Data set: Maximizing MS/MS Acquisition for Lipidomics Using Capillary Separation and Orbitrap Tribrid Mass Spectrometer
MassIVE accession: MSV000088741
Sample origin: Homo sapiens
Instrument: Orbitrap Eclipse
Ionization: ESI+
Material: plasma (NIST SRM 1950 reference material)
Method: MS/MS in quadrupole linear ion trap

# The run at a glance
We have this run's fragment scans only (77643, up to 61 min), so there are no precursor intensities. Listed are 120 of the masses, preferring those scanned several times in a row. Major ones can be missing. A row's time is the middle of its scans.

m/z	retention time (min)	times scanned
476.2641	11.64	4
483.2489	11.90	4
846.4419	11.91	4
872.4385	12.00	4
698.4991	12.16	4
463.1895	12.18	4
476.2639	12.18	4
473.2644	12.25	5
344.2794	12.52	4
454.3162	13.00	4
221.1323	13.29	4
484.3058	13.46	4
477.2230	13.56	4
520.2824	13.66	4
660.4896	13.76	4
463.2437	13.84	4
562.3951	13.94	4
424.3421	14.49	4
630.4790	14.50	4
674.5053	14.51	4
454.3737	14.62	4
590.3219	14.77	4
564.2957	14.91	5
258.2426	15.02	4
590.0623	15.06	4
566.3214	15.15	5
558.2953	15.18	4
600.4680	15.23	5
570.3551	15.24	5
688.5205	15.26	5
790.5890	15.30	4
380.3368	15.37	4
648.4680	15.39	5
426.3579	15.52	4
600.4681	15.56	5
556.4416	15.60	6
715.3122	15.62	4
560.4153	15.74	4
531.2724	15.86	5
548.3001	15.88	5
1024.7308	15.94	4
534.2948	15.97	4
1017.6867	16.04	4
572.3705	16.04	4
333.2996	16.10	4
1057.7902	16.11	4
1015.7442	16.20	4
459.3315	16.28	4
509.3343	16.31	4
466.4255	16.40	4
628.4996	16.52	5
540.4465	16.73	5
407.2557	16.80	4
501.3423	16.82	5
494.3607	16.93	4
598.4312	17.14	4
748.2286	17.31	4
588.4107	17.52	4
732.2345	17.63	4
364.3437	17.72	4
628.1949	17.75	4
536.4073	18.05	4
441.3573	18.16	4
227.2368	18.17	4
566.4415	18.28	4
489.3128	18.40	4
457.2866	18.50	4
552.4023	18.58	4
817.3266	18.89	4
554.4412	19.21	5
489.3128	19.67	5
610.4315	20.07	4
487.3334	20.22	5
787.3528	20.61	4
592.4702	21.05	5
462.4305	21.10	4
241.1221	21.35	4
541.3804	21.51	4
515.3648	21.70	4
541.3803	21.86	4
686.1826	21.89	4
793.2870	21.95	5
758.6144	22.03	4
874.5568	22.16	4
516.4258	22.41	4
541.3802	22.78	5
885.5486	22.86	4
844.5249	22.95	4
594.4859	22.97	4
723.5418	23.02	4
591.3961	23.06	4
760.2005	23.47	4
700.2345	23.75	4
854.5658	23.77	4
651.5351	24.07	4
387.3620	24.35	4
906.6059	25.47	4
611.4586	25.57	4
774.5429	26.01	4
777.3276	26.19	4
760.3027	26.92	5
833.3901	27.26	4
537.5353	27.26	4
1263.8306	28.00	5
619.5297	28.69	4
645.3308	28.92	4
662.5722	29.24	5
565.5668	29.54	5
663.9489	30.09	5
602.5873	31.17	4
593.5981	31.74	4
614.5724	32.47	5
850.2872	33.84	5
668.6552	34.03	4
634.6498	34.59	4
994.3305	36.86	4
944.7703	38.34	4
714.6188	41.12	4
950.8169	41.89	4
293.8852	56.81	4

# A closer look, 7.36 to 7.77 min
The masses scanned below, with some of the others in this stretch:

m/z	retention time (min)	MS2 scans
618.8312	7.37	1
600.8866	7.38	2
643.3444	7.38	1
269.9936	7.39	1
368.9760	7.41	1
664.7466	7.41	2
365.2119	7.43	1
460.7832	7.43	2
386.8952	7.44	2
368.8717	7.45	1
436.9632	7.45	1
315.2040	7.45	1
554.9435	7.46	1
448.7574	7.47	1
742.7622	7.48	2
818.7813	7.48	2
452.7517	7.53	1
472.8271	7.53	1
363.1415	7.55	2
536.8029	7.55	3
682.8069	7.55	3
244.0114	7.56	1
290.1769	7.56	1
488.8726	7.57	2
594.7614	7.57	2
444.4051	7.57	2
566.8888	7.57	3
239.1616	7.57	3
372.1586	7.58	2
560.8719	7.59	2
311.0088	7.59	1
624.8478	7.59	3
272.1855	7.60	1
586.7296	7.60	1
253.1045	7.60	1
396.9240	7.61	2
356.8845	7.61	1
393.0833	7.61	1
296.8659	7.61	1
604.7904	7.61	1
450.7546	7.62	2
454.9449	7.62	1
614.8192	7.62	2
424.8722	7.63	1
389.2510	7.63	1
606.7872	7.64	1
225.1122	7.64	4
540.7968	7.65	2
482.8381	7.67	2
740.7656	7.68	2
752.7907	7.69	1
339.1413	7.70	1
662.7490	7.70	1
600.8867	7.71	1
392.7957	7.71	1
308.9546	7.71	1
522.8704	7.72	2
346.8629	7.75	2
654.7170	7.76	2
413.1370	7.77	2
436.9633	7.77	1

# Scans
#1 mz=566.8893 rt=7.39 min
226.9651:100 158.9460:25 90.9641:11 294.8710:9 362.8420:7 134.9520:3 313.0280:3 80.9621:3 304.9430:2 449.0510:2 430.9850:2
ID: Likely salt cluster ion.

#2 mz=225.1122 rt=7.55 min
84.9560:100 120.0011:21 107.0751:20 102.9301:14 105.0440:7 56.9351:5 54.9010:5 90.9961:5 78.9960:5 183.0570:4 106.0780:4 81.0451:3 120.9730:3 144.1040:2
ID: Ion formula C12H17O4+; adduct and structure open. A better scan would help confirm this. Much of the strong signal is not assigned to this ion.

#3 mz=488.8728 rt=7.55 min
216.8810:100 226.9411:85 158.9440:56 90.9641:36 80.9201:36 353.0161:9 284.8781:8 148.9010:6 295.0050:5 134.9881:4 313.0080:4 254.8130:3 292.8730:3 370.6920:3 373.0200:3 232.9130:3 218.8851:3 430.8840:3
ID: Likely inorganic or metal-containing ion.

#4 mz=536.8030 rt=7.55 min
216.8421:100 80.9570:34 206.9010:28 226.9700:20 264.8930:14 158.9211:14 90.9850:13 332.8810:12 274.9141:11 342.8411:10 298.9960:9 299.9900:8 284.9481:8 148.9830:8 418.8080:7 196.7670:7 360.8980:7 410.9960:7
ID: Likely inorganic or metal-containing ion.

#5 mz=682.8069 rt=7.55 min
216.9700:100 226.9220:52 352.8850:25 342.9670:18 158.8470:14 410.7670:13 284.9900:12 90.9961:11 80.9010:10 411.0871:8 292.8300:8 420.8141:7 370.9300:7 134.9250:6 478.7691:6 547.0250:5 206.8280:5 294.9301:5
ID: Likely inorganic or metal-containing ion.

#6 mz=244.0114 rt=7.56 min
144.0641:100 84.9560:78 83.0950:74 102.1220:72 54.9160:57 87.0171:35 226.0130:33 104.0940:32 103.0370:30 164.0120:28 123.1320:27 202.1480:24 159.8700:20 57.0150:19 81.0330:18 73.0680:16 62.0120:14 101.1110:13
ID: Not annotated.

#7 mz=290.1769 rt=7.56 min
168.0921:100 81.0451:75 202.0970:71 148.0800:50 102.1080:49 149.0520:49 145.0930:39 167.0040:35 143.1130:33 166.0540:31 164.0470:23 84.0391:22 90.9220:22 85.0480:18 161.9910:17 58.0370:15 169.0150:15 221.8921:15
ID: Not annotated.

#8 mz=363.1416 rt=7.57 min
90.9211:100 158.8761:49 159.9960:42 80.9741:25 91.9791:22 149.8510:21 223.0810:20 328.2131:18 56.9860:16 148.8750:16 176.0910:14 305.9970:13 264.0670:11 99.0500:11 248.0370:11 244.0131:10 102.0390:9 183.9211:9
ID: Ion formula probably C17H24NaO7+. Another ion of the same compound would help confirm this. Much of the strong signal is not assigned to this ion.

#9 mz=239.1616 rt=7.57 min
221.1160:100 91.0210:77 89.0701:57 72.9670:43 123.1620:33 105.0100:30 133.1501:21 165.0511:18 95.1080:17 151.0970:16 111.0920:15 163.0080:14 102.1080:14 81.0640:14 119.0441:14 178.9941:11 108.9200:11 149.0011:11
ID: No annotation.

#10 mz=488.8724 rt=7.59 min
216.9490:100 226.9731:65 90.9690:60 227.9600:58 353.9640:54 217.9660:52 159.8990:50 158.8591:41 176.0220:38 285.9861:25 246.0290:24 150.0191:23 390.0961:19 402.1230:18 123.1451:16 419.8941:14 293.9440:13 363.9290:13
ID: Likely inorganic or metal-containing ion.

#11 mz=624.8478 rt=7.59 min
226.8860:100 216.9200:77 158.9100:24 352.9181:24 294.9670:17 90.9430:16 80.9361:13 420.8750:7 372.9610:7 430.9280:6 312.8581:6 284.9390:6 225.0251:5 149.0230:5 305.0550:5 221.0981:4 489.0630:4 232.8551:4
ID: Likely inorganic or metal-containing ion.

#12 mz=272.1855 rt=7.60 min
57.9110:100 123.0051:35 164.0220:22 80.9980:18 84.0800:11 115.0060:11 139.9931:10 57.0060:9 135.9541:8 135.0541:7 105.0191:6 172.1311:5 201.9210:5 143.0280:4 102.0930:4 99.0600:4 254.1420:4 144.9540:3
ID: Ion formula C14H26NO4+; adduct and structure open. A better scan would help confirm this. Much of the strong signal is not assigned to this ion.

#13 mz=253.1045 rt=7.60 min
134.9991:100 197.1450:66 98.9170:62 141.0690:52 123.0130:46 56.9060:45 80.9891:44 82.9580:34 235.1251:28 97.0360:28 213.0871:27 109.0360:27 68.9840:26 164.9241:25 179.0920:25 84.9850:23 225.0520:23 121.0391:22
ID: Not annotated.

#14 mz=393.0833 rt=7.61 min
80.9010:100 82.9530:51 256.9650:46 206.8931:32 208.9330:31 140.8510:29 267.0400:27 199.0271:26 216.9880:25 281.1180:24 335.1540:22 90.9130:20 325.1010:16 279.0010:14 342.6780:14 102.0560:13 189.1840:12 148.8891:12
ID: Likely inorganic or metal-containing ion. A better scan would help confirm this.

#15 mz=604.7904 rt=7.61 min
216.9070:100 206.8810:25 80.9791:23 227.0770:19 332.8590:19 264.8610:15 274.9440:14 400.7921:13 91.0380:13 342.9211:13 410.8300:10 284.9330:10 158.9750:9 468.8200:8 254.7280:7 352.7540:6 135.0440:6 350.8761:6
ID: Likely inorganic or metal-containing ion.

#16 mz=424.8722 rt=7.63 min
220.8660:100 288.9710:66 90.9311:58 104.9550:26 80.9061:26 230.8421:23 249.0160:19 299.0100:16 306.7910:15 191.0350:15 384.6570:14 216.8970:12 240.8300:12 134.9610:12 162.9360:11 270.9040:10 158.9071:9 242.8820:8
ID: Likely inorganic or metal-containing ion.

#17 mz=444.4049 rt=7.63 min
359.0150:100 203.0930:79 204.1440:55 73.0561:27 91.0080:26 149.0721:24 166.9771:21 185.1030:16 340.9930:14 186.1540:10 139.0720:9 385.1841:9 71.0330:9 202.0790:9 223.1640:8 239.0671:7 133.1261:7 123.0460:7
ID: Ion formula probably C26H54NO4+. Much of the strong signal is not assigned to this ion.

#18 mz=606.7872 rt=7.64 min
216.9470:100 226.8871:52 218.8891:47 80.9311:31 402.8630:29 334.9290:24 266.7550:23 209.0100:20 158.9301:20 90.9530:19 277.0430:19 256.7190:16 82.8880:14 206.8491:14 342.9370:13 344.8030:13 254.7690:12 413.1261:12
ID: Likely inorganic or metal-containing ion.

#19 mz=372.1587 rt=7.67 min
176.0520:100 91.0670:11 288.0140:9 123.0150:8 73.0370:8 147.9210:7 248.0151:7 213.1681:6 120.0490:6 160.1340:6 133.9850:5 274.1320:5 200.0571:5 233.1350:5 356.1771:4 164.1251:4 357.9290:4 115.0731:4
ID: Ion formula C19H23ClN5O+; adduct and structure open. A better scan would help confirm this. Much of the strong signal is not assigned to this ion.

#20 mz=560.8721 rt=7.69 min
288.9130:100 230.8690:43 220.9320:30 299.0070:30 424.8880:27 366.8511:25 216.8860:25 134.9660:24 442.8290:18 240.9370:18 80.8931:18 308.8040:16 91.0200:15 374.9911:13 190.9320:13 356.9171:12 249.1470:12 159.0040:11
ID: Likely inorganic or metal-containing ion.

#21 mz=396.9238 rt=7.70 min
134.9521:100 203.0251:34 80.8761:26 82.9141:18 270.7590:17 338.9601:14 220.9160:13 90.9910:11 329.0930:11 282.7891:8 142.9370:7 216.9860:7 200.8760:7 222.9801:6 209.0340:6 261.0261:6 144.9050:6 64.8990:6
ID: Likely inorganic or metal-containing ion.

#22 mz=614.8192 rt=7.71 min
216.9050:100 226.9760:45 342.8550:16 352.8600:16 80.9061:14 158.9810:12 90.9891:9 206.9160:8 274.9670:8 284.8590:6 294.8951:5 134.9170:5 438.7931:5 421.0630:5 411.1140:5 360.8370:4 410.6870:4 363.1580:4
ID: Likely inorganic or metal-containing ion.

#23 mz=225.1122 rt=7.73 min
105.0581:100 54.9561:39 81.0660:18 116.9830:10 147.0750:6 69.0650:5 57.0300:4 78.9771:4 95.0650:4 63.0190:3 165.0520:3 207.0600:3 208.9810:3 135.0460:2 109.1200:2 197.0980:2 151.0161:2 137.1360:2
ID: Ion formula C12H17O4+; adduct and structure open. A better scan would help confirm this. Much of the strong signal is not assigned to this ion.

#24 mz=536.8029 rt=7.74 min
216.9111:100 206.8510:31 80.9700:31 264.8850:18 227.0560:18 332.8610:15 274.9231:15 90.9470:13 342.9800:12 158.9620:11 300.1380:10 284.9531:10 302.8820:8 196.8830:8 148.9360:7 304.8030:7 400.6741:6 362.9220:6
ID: Likely inorganic or metal-containing ion.

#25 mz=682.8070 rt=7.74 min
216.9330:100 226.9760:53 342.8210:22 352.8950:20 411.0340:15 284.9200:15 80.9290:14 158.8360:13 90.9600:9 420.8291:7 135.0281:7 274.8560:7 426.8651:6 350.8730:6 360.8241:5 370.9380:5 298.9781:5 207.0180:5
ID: Likely inorganic or metal-containing ion.

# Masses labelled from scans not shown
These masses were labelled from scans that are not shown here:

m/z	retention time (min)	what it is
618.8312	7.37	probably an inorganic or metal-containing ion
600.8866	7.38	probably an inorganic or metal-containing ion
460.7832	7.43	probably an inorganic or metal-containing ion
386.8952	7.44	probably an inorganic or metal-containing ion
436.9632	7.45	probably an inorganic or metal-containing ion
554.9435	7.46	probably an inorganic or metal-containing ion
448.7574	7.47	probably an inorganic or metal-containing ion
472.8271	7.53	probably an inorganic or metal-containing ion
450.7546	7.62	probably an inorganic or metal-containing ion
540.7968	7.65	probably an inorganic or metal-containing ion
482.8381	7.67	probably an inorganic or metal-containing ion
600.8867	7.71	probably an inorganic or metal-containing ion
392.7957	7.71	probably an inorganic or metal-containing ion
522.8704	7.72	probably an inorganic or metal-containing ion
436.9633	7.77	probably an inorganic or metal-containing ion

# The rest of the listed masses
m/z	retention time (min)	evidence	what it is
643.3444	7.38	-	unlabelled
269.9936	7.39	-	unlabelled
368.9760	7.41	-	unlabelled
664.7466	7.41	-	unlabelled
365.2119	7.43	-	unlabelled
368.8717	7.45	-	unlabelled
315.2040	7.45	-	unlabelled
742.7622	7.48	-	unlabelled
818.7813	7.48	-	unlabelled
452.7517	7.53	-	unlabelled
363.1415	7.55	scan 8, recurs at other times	tentatively C17H24NaO7+ (the spectrum may be mixed) (perhaps background, or a peak's tail)
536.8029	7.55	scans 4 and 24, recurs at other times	probably an inorganic or metal-containing ion (perhaps background, or a peak's tail)
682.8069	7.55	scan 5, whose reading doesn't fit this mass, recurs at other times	unlabelled (perhaps background, or a peak's tail)
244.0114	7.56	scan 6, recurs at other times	unlabelled (perhaps background, or a peak's tail)
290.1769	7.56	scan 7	unlabelled
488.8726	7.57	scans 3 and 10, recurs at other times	probably an inorganic or metal-containing ion (perhaps background, or a peak's tail)
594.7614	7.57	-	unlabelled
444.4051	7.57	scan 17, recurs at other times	tentatively C26H54NO4+ (the spectrum may be mixed) (perhaps background, or a peak's tail)
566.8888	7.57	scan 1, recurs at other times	probably a salt cluster ion (perhaps background, or a peak's tail)
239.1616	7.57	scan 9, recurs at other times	unlabelled (perhaps background, or a peak's tail)
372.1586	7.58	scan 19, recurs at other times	probably C19H23ClN5O+ (the spectrum may be mixed) (perhaps background, or a peak's tail)
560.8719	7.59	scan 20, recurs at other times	probably an inorganic or metal-containing ion (perhaps background, or a peak's tail)
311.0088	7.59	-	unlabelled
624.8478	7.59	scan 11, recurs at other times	probably an inorganic or metal-containing ion (perhaps background, or a peak's tail)
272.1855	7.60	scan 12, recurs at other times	probably C14H26NO4+ (the spectrum may be mixed) (perhaps background, or a peak's tail)
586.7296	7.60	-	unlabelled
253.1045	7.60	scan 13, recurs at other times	unlabelled (perhaps background, or a peak's tail)
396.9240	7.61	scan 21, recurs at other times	probably an inorganic or metal-containing ion (perhaps background, or a peak's tail)
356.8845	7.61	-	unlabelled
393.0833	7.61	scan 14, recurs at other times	probably an inorganic or metal-containing ion (perhaps background, or a peak's tail)
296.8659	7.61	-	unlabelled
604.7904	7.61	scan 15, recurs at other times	probably an inorganic or metal-containing ion (perhaps background, or a peak's tail)
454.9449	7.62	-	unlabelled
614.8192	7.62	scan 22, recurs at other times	probably an inorganic or metal-containing ion (perhaps background, or a peak's tail)
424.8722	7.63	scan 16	probably an inorganic or metal-containing ion
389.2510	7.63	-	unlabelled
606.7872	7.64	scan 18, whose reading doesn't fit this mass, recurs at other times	unlabelled (perhaps background, or a peak's tail)
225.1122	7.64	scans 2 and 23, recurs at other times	probably C12H17O4+ (the spectrum may be mixed) (perhaps background, or a peak's tail)
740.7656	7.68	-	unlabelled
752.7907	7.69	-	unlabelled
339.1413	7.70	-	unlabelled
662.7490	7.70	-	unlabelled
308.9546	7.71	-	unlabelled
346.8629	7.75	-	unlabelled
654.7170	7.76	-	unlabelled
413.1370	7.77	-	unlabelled